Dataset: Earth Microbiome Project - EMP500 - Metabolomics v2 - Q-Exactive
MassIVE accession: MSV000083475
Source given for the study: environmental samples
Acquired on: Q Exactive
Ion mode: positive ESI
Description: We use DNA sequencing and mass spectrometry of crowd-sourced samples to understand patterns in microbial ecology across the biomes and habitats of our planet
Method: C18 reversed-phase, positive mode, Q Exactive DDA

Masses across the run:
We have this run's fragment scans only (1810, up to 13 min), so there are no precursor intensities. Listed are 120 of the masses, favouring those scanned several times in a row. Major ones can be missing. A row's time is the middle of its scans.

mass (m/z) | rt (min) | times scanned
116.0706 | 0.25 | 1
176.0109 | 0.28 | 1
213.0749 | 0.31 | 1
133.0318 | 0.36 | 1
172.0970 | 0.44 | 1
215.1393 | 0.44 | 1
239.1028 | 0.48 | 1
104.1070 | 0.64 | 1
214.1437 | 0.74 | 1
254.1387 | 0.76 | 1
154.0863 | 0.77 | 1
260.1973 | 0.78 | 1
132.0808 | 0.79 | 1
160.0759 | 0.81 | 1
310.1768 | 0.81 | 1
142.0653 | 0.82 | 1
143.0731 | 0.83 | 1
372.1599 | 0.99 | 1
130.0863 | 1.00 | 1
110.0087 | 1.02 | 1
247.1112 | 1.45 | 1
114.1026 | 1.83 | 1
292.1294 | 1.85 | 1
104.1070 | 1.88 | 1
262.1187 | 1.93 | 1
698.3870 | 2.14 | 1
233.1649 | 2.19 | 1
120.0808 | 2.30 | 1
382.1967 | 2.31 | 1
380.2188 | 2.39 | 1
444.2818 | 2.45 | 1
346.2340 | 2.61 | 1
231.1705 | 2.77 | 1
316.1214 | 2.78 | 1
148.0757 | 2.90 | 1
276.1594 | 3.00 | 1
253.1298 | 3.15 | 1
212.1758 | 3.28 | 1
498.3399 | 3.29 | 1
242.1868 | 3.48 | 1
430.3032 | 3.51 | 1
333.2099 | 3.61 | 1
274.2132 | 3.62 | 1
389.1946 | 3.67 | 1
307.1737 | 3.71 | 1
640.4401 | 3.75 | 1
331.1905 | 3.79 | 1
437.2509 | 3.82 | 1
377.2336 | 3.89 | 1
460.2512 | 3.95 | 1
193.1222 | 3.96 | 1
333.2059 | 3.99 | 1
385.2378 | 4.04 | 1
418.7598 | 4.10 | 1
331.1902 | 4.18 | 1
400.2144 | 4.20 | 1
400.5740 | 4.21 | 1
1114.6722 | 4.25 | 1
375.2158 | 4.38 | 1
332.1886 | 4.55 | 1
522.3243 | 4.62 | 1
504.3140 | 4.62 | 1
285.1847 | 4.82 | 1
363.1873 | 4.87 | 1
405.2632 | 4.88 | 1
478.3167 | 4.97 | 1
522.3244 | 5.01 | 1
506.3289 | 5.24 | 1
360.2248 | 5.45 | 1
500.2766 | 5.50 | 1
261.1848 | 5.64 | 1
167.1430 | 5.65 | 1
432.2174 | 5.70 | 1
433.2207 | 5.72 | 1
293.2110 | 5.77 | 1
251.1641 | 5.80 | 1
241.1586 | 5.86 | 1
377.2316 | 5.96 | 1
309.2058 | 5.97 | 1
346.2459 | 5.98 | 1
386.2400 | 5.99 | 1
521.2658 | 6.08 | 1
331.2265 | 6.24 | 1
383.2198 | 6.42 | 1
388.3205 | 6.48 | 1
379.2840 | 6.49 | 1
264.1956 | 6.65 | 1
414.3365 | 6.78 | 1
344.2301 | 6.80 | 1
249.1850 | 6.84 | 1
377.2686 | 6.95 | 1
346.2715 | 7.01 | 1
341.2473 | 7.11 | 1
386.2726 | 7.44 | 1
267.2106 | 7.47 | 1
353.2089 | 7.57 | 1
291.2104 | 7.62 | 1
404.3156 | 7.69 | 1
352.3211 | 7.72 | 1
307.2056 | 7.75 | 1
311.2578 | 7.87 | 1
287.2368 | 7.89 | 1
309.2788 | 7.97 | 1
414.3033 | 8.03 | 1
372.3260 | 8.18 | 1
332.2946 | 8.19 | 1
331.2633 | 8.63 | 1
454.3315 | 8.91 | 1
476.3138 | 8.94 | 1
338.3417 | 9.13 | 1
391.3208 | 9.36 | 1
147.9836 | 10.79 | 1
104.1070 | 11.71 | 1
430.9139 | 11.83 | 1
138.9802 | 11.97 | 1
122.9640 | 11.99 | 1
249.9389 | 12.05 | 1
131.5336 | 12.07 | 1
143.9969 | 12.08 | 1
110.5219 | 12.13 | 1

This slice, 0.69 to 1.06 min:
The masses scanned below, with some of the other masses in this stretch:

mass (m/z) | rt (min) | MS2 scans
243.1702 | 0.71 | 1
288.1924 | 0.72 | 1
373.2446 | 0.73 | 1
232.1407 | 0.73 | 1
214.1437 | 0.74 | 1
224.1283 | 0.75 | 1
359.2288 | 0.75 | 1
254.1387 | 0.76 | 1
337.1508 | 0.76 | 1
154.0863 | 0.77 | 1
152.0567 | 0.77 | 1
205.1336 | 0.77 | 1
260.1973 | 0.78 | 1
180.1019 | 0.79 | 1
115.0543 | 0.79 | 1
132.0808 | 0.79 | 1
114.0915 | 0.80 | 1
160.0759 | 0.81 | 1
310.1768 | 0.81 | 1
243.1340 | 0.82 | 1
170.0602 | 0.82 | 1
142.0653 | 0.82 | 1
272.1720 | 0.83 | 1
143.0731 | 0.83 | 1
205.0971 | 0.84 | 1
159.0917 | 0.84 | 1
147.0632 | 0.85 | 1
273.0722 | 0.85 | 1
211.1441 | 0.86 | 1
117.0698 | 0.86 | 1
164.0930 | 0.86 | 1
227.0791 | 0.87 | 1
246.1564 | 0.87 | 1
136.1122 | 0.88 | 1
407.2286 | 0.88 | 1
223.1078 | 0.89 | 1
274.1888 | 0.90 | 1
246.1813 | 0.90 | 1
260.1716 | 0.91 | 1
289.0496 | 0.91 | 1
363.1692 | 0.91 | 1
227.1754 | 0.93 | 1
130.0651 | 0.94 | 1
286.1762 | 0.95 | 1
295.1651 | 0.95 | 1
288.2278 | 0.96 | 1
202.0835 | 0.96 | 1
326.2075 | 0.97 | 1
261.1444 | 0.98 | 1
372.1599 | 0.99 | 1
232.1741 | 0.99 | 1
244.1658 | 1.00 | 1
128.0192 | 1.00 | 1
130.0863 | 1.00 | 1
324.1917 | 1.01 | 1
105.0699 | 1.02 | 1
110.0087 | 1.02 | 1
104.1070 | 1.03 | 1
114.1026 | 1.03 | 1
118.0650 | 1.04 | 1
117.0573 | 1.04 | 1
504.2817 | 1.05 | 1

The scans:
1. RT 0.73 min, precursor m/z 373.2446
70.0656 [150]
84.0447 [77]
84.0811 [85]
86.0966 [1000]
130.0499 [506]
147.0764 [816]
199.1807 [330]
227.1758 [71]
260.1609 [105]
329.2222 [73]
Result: Tentatively Ile-Ile-Gln, CCC(C)C(N)C(=O)NC(C(=O)NC(CCC(N)=O)C(=O)O)C(C)CC or a related isomer (C17H32N4O5, [M+H]+).
Peaks: 70.0656: C4H8N+; 84.0447: C4H6NO+; 84.0811: C5H10N+; 86.0966: C5H12N+; 130.0499: C5H8NO3+; 147.0764: C5H11N2O3+; 199.1807: C11H23N2O+ (C6H10N2O4 lost); 227.1758: C12H23N2O2+ (C5H10N2O3 lost); 260.1609: C11H22N3O4+ (C6H11NO lost)
Chance of each structure for C17H32N4O5 [M+H]+: Ile-Ile-Gln, CCC(C)C(N)C(=O)NC(C(=O)NC(CCC(N)=O)C(=O)O)C(C)CC 0.12; Ile-Leu-Gln, CCC(C)C(N)C(=O)NC(CC(C)C)C(=O)NC(CCC(N)=O)C(=O)O 0.04; Leu-Leu-Gln, CC(C)CC(N)C(=O)NC(CC(C)C)C(=O)NC(CCC(N)=O)C(=O)O 0.03; none of these 0.81

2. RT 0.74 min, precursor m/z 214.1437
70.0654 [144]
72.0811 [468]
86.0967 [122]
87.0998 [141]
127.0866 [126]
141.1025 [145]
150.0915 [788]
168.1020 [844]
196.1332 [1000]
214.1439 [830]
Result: Ion C11H20NO3+, likely [M+H]+ of C11H19NO3; structure open.
Peaks: 70.0654: C4H8N+ (C7H12O3 lost); 72.0811: C4H10N+ (C7H10O3 lost); 86.0967: C5H12N+ (C6H8O3 lost); 150.0915: C9H12NO+; 168.1020: C9H14NO2+ (C2H6O lost); 196.1332: C11H18NO2+ (H2O lost); 214.1439: C11H20NO3+ precursor
Chance of each structure for C11H19NO3 [M+H]+: Ecgonine ethyl ester, CCOC(=O)C1C(O)CC2CCC1N2C 0.24; none of these 0.76

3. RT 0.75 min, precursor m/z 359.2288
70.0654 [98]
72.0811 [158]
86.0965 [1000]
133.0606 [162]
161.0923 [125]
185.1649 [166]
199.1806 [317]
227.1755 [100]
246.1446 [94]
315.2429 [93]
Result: Tentatively Ile-Leu-Asn, CCC(C)C(N)C(=O)NC(CC(C)C)C(=O)NC(CC(N)=O)C(=O)O or a related isomer (C16H30N4O5, [M+H]+). Class: Polypeptides.
Peaks: 70.0654: C4H8N+; 72.0811: C4H10N+; 86.0965: C5H12N+; 133.0606: C4H9N2O3+; 161.0923: C6H13N2O3+ (C10H18N2O2 lost); 185.1649: C10H21N2O+ (C6H10N2O4 lost); 199.1806: C11H23N2O+ (C5H8N2O4 lost); 227.1755: C12H23N2O2+ (C4H8N2O3 lost); 246.1446: C10H20N3O4+ (C6H11NO lost)
Chance of each structure for C16H30N4O5 [M+H]+: Ile-Leu-Asn, CCC(C)C(N)C(=O)NC(CC(C)C)C(=O)NC(CC(N)=O)C(=O)O 0.11; Leu-Leu-Asn, CC(C)CC(N)C(=O)NC(CC(C)C)C(=O)NC(CC(N)=O)C(=O)O 0.06; Leu-Ile-Asn, CCC(C)C(NC(=O)C(N)CC(C)C)C(=O)NC(CC(N)=O)C(=O)O 0.05; Ile-Ile-Asn, CCC(C)C(N)C(=O)NC(C(=O)NC(CC(N)=O)C(=O)O)C(C)CC 0.05; none of these 0.73

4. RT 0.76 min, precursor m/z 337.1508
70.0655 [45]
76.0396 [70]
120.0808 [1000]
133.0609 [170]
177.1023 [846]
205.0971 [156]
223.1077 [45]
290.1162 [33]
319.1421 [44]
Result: Tentatively NCC(=O)NC(Cc1ccccc1)C(=O)NCC(=O)NCC(=O)O or a related isomer (C15H20N4O5, [M+H]+). Class: Polypeptides.
Peaks: 70.0655: C4H8N+; 76.0396: C2H6NO2+; 120.0808: C8H10N+; 133.0609: C4H9N2O3+; 177.1023: C10H13N2O+ (C5H8N2O4 lost); 205.0971: C11H13N2O2+ (C4H8N2O3 lost); 223.1077: C11H15N2O3+ (C4H6N2O2 lost)

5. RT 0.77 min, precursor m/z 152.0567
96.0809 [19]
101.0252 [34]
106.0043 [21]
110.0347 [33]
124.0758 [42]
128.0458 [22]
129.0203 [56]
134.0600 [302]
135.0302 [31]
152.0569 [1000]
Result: Ion formula C5H6N5O+; adduct and structure open.

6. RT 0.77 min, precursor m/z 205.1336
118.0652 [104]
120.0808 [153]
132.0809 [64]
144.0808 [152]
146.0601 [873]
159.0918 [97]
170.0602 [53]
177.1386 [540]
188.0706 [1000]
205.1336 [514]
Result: Ion formula C12H17N2O+; adduct and structure open.
Peaks: 118.0652: C8H8N+ (C4H9NO lost); 120.0808: C8H10N+ (C4H7NO lost); 132.0809: C9H10N+ (C3H7NO lost); 144.0808: C10H10N+ (C2H7NO lost); 146.0601: C9H8NO+ (C3H9N lost); 159.0918: C10H11N2+ (C2H6O lost); 177.1386: C11H17N2+ (CO lost); 205.1336: C12H17N2O+ precursor

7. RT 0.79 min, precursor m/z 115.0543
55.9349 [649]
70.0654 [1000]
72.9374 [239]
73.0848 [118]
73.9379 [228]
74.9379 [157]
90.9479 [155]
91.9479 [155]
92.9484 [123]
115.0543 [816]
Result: Reads as inorganic or metal-containing ion. This scan alone may not settle the call.

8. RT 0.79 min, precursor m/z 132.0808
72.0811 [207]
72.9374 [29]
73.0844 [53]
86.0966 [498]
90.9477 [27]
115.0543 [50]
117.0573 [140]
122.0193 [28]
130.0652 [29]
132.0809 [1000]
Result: Ion formula C9H10N+; adduct and structure open. Possibly formed in the source.

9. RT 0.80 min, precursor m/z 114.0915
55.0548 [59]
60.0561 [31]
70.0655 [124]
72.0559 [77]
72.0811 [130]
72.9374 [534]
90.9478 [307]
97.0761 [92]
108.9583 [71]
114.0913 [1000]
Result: Ion formula C6H12NO+; adduct and structure open.

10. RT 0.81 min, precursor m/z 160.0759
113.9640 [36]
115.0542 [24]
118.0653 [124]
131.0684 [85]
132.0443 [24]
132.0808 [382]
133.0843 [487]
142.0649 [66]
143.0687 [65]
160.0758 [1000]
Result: Likely Indole-3-acetaldehyde, O=CCc1c[nH]c2ccccc12 (C10H9NO, [M+H]+).

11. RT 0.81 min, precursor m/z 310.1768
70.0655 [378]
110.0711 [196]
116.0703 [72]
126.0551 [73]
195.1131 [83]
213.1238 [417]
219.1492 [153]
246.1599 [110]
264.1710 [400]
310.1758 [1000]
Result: Tentatively Pro-Pro-Pro, O=C(O)C1CCCN1C(=O)C1CCCN1C(=O)C1CCCN1 or a related isomer (C15H23N3O4, [M+H]+).
Peaks: 70.0655: C4H8N+; 110.0711: C5H8N3+; 116.0703: C5H10NO2+ (C10H14N2O2 lost); 126.0551: C6H8NO2+ (C9H16N2O2 lost); 195.1131: C10H15N2O2+ (C5H9NO2 lost); 213.1238: C10H17N2O3+ (C5H7NO lost); 219.1492: C13H19N2O+ (C2H5NO3 lost); 246.1599: C14H20N3O+ (CH2O2 + H2O lost); 264.1710: C14H22N3O2+ (CH2O2 lost); 310.1758: C15H24N3O4+ precursor

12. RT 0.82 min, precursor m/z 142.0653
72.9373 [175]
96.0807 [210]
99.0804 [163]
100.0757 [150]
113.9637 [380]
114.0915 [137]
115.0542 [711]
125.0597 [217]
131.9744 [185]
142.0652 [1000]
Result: Ion formula C10H8N+; adduct and structure open. Another ion of the same compound would help confirm this.

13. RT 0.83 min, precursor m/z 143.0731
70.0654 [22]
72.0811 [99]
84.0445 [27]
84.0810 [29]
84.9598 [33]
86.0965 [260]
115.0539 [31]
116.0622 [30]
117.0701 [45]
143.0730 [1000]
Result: Precursor loses HCN to 116.0622. Small ions: 115.0539 C9H7+. No confident formula. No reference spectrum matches.

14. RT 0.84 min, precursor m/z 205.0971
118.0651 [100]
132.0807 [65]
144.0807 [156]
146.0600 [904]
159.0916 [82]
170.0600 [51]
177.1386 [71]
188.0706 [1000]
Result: [M+H]+, C11H12N2O2, C(c1c[nH]c2ccccc12)C(N)C(=O)O, Tryptophan [level 2] The isomer O=C(O)CNCc1c[nH]c2ccccc12 fits about as well.
Peaks: 118.0651: C8H8N+ (C3H5NO2 lost); 132.0807: C9H10N+ (C2H3NO2 lost); 144.0807: C10H10N+ (CH3NO2 lost); 146.0600: C9H8NO+ (C2H5NO lost); 159.0916: C10H11N2+ (CH2O2 lost); 170.0600: C11H8NO+ (H2O + NH3 lost); 188.0706: C11H10NO2+ (NH3 lost)

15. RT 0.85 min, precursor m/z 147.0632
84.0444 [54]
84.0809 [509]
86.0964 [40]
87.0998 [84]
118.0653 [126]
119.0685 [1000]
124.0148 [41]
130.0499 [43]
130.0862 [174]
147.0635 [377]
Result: Precursor loses CO to 119.0685. No confident formula. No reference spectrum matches.

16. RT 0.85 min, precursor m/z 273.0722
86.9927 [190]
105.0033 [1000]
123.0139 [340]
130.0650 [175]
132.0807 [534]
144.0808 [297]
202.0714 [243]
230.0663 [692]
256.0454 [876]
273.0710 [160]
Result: Precursor loses NH3 to 256.0454, HNCO to 230.0663. No confident formula. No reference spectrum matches.

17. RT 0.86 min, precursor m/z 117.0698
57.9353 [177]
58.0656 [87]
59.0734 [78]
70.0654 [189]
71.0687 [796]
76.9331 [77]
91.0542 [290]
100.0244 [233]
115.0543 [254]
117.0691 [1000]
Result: Small ions: 115.0543 C9H7+, 91.0542 C7H7+. No confident formula. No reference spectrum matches.

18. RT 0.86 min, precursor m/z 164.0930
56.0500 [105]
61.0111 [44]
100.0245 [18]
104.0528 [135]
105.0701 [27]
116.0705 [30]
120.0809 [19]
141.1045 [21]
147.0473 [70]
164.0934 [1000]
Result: Best ion formula, uncertain: C7H10N5+. This scan alone may not settle the call.

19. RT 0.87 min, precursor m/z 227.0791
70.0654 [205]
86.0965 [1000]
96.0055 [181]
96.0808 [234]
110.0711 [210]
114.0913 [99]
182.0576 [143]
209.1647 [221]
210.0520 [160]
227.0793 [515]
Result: Appears at about the same time as scan 14, and together they fit one molecule, C11H12N2O2, as [M+H]+ there and [M+Na]+ here. That would make the ion C11H12N2NaO2+.

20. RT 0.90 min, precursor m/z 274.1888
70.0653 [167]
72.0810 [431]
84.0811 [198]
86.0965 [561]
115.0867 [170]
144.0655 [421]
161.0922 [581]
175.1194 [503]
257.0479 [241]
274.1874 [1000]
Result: Small ions: 161.0922 C6H13N2O3+, 115.0867 C5H11N2O+, 86.0965 C5H12N+, 84.0811 C5H10N+, 72.0810 C4H10N+, 70.0653 C4H8N+. No confident formula. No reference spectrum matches.

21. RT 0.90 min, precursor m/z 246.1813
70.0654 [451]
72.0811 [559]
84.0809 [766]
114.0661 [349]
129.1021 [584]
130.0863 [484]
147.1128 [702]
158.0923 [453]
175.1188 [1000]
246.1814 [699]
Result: Best ion formula, uncertain: C11H24N3O3+. This spectrum alone may not be enough to confirm it.
Peaks: 70.0654: C4H8N+ (C7H16N2O3 lost); 72.0811: C4H10N+ (C7H14N2O3 lost); 84.0809: C5H10N+ (C6H14N2O3 lost); 114.0661: C4H8N3O+ (C7H16O2 lost); 129.1021: C6H13N2O+ (C5H11NO2 lost); 130.0863: C6H12NO2+ (C5H12N2O lost); 147.1128: C6H15N2O2+ (C5H9NO lost); 158.0923: C6H12N3O2+ (C5H12O lost); 246.1814: C11H24N3O3+ precursor

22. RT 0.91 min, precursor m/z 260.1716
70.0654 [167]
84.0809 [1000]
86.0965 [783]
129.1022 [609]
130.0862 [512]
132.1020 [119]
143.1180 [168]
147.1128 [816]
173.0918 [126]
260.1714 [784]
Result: Ion C10H22N5O3+, likely [M+H]+ of C10H21N5O3; structure open. Class: Carboxylic acids and derivatives.
Peaks: 70.0654: C4H8N+ (C6H14N4O3 lost); 84.0809: C5H10N+ (C5H12N4O3 lost); 86.0965: C5H12N+ (C5H10N4O3 lost); 129.1022: C6H13N2O+ (C4H9N3O2 lost); 130.0862: C6H12NO2+ (C4H10N4O lost); 132.1020: C6H14NO2+ (C4H8N4O lost); 143.1180: C7H15N2O+ (C3H7N3O2 lost); 147.1128: C6H15N2O2+ (C4H7N3O lost); 173.0918: C7H13N2O3+ (C3H9N3 lost); 260.1714: C10H22N5O3+ precursor

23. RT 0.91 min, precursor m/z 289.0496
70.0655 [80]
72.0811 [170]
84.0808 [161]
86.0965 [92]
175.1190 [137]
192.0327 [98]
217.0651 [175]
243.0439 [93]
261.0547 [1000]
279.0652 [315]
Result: Precursor loses CO to 261.0547. Small ions: 86.0965 C5H12N+, 84.0808 C5H10N+, 72.0811 C4H10N+, 70.0655 C4H8N+. No confident formula. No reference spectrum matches.

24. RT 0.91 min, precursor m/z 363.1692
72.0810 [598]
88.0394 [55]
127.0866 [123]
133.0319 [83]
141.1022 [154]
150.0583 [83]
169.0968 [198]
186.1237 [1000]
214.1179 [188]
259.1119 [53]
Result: Tentatively Asn-Val-Met, CSCCC(NC(=O)C(NC(=O)C(N)CC(N)=O)C(C)C)C(=O)O or a related isomer (C14H26N4O5S, [M+H]+).
Peaks: 72.0810: C4H10N+; 88.0394: C3H6NO2+; 127.0866: C6H11N2O+; 133.0319: C5H9O2S+; 141.1022: C7H13N2O+; 150.0583: C5H12NO2S+; 169.0968: C8H13N2O2+ (C6H14N2O3S lost); 186.1237: C8H16N3O2+ (C6H11NO3S lost); 214.1179: C9H16N3O3+ (C5H11NO2S lost); 259.1119: C11H19N2O3S+ (C3H8N2O2 lost)

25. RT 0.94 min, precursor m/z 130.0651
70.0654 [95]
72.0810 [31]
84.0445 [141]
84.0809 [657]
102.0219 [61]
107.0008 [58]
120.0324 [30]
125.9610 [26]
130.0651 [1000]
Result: Best ion formula, uncertain: C9H8N+. This scan alone may not settle the call.

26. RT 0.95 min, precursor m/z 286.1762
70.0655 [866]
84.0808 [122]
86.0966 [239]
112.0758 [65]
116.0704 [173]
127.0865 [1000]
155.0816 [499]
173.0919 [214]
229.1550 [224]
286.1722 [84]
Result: Ion C13H24N3O4+, likely [M+H]+ of C13H23N3O4; structure open.
Peaks: 70.0655: C4H8N+; 84.0808: C5H10N+; 86.0966: C5H12N+; 112.0758: C6H10NO+ (C7H14N2O3 lost); 116.0704: C5H10NO2+ (C8H14N2O2 lost); 127.0865: C6H11N2O+ (C7H13NO3 lost); 155.0816: C7H11N2O2+ (C6H13NO2 lost); 173.0919: C7H13N2O3+ (C6H11NO lost); 229.1550: C11H21N2O3+ (C2H3NO lost)
Chance of each structure for C13H23N3O4 [M+H]+: Gly-Pro-Ile, CCC(C)C(NC(=O)C1CCCN1C(=O)CN)C(=O)O 0.15; Gly-Pro-Leu, CC(C)CC(NC(=O)C1CCCN1C(=O)CN)C(=O)O 0.10; none of these 0.75

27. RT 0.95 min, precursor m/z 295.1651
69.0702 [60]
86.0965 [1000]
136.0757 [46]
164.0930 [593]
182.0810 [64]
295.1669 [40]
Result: Ion C15H23N2O4+, likely [M+H]+ of C15H22N2O4; structure open.
Peaks: 69.0702: C5H9+; 86.0965: C5H12N+; 136.0757: C8H10NO+ (C7H13NO3 lost); 182.0810: C9H12NO3+ (C6H11NO lost); 295.1669: C15H23N2O4+ precursor
Chance of each structure for C15H22N2O4 [M+H]+: Ile-Tyr, CCC(C)C(N)C(=O)NC(Cc1ccc(O)cc1)C(=O)O 0.27; H-Leu-Tyr-OH, CC(C)CC(N)C(=O)NC(Cc1ccc(O)cc1)C(=O)O 0.11; none of these 0.62

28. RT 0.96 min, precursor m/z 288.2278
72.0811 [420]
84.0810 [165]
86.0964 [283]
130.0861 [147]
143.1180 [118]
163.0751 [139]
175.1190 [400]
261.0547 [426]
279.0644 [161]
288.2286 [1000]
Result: Small ions: 143.1180 C7H15N2O+, 130.0861 C6H12NO2+, 86.0964 C5H12N+, 84.0810 C5H10N+, 72.0811 C4H10N+. No confident formula. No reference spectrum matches.

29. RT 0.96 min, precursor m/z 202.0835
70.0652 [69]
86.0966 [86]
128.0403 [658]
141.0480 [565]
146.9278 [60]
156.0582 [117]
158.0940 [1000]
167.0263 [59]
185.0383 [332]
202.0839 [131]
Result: Ion formula C10H13NNaO2+; adduct and structure open. Another ion of the same compound would help confirm this.

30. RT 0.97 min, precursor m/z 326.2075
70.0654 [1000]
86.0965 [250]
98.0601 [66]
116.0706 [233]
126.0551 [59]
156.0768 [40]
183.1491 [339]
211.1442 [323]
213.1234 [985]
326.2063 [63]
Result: Tentatively Ile-Pro-Pro, CCC(C)C(N)C(=O)N1CCCC1C(=O)N1CCCC1C(=O)O or a related isomer (C16H27N3O4, [M+H]+).
Peaks: 70.0654: C4H8N+; 86.0965: C5H12N+; 98.0601: C5H8NO+; 116.0706: C5H10NO2+; 126.0551: C6H8NO2+; 156.0768: C6H10N3O2+ (C10H18O2 lost); 183.1491: C10H19N2O+ (C6H9NO3 lost); 211.1442: C11H19N2O2+ (C5H9NO2 lost); 213.1234: C10H17N2O3+ (C6H11NO lost); 326.2063: C16H28N3O4+ precursor

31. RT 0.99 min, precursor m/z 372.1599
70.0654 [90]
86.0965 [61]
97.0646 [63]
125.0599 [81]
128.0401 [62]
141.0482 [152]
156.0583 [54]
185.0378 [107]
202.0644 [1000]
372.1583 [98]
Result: Small ions: 125.0599 C7H9O2+, 97.0646 C6H9O+, 86.0965 C5H12N+, 70.0654 C4H8N+. No confident formula. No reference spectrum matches.

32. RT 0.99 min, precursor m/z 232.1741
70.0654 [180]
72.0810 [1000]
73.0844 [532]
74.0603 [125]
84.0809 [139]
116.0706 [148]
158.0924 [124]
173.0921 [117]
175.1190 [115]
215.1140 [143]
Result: Ion C11H23N2O3+, likely [M+H]+ of C11H22N2O3; structure open. Class: Carboxylic acids and derivatives. What was isolated is the M+1 isotope of that ion.

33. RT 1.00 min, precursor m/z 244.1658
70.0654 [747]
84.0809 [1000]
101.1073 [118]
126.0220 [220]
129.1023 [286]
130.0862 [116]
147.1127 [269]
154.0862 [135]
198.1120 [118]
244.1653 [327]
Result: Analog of H-Lys-Leu-OH (CC(C)CC(NC(=O)C(N)CCCCN)C(=O)O); mass difference -16.0313, -CH4. (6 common, 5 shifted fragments) Formula C11H21N3O3, [M+H]+. Treat the relationship as a lead only.
Peaks: 70.0654: C4H8N+ (C7H14N2O3 lost); 84.0809: C5H10N+ (C6H12N2O3 lost); 101.1073: C5H13N2+ (C6H9NO3 lost); 129.1023: C6H13N2O+ (C5H9NO2 lost); 130.0862: C6H12NO2+ (C5H10N2O lost); 147.1127: C6H15N2O2+ (C5H7NO lost); 244.1653: C11H22N3O3+ precursor

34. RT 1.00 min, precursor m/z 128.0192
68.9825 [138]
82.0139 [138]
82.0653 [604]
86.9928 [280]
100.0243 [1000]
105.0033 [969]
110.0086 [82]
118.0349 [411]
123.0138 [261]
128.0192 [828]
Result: Reads as magnesium adduct ion (MgC3H6NO3+).

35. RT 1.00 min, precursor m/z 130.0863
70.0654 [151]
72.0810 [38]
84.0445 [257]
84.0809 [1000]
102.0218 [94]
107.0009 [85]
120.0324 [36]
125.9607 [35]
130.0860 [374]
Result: Ion C6H12NO2+, likely [M+H]+ of C6H11NO2; structure open. This scan alone may not settle the call.
Peaks: 70.0654: C4H8N+ (C2H4O2 lost); 84.0445: C4H6NO+ (C2H6O lost); 84.0809: C5H10N+ (CH2O2 lost); 130.0860: C6H12NO2+ precursor
Chance of each structure for C6H11NO2 [M+H]+: Pipecolic acid, O=C(O)C1CCCCN1 0.11; cycloleucine, NC1(C(=O)O)CCCC1 0.04; 2-iminohexanoic acid, CCCCC(=N)C(=O)O 0.03; none of these 0.82

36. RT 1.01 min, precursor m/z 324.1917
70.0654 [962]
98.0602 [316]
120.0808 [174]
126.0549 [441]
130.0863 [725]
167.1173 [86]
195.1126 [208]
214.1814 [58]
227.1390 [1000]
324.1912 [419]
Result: Ion formula C16H26N3O4+; adduct and structure open.
Peaks: 70.0654: C4H8N+; 98.0602: C5H8NO+; 120.0808: C8H10N+; 126.0549: C6H8NO2+ (C10H18N2O2 lost); 130.0863: C6H12NO2+ (C10H14N2O2 lost); 167.1173: C9H15N2O+ (C7H11NO3 lost); 195.1126: C10H15N2O2+ (C6H11NO2 lost); 227.1390: C11H19N2O3+ (C5H7NO lost); 324.1912: C16H26N3O4+ precursor

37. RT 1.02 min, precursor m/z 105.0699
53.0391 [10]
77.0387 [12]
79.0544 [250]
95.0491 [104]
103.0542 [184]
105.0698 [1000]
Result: Ion formula C8H9+; adduct and structure open.

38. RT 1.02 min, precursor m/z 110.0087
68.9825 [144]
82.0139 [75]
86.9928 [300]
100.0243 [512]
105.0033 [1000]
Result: Reads as magnesium adduct ion (MgC3H4NO2+).

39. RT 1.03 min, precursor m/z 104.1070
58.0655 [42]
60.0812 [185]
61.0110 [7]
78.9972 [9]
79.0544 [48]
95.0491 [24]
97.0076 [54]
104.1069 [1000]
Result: Tentatively Choline, C[N+](C)(C)CCO or a related isomer (C5H14NO, [M]+).
Peaks: 58.0655: C3H8N+ (C2H6O lost); 60.0812: C3H10N+ (C2H4O lost); 104.1069: C5H14NO+ precursor
Chance of each structure for C5H14NO [M]+: Choline, C[N+](C)(C)CCO 0.47; none of these 0.53

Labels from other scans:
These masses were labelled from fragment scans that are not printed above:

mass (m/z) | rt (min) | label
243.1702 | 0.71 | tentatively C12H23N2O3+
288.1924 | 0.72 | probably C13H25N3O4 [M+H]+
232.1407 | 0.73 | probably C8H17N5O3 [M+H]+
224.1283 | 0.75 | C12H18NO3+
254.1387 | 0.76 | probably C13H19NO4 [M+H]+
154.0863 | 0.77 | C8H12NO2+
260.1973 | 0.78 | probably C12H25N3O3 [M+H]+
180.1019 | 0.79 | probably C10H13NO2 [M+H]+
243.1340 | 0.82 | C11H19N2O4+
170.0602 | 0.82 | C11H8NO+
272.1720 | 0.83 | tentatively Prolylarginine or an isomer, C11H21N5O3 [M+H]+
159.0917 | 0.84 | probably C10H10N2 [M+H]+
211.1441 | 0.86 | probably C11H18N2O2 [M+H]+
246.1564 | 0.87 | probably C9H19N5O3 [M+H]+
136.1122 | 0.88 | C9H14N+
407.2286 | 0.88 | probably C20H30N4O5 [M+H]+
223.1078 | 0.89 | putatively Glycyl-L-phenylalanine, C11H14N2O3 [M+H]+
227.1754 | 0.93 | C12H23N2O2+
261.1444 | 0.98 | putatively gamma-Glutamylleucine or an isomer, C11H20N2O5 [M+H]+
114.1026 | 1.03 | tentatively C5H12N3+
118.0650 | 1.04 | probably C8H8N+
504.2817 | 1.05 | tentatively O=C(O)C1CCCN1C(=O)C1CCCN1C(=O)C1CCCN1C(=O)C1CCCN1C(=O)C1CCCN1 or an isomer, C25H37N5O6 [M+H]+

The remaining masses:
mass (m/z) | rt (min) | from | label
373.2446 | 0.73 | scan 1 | tentatively Ile-Ile-Gln or an isomer, C17H32N4O5 [M+H]+
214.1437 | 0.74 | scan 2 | probably C11H19NO3 [M+H]+
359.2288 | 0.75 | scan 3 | tentatively Ile-Leu-Asn or an isomer, C16H30N4O5 [M+H]+
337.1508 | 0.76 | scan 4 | tentatively NCC(=O)NC(Cc1ccccc1)C(=O)NCC(=O)NCC(=O)O or an isomer, C15H20N4O5 [M+H]+
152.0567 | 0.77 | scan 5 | probably C5H6N5O+
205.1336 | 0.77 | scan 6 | C12H17N2O+
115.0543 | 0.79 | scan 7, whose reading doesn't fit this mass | unassigned
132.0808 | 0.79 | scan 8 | probably C9H10N+
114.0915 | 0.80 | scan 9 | probably C6H12NO+
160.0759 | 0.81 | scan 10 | likely Indole-3-acetaldehyde, C10H9NO [M+H]+
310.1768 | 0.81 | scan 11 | tentatively Pro-Pro-Pro or an isomer, C15H23N3O4 [M+H]+
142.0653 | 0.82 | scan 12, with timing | probably [M+H-NH3]+ of the molecule that gives 159.0917 (C10H10N2)
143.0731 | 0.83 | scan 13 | unassigned
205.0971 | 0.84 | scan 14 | putatively Tryptophan or an isomer, C11H12N2O2 [M+H]+
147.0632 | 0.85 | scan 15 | unassigned
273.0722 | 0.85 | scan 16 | unassigned
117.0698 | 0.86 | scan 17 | unassigned
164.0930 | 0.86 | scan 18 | tentatively C7H10N5+
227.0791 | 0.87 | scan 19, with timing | probably [M+Na]+ of the molecule that gives 205.0971 (putatively Tryptophan or an isomer)
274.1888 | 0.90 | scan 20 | unassigned
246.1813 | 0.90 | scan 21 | tentatively C11H24N3O3+
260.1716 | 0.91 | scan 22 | probably C10H21N5O3 [M+H]+
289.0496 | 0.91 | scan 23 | unassigned
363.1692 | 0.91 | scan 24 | tentatively Asn-Val-Met or an isomer, C14H26N4O5S [M+H]+
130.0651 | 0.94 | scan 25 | tentatively C9H8N+
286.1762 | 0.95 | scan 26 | probably C13H23N3O4 [M+H]+
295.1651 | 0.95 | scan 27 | probably C15H22N2O4 [M+H]+
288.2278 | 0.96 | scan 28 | unassigned
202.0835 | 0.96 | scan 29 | probably C10H13NNaO2+
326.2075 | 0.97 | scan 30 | tentatively Ile-Pro-Pro or an isomer, C16H27N3O4 [M+H]+
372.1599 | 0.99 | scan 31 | unassigned
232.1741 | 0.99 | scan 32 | perhaps an isotope peak of C11H23N2O3+
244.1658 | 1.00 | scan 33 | probably C11H21N3O3 [M+H]+
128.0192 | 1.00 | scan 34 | probably a magnesium adduct ion
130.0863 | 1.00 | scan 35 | probably C6H11NO2 [M+H]+
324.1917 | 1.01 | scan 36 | C16H26N3O4+
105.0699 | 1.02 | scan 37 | probably C8H9+
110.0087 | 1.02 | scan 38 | probably a magnesium adduct ion
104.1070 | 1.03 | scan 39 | tentatively Choline or an isomer, C5H14NO [M]+
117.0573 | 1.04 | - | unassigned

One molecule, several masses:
- At 0.84 min, 2 masses probably come from one molecule, putatively Tryptophan or an isomer (C11H12N2O2): 205.0971 [M+H]+ and 227.0791 [M+Na]+.
- At 0.84 min, 2 masses probably come from one molecule, C10H10N2: 159.0917 [M+H]+ and 142.0653 [M+H-NH3]+.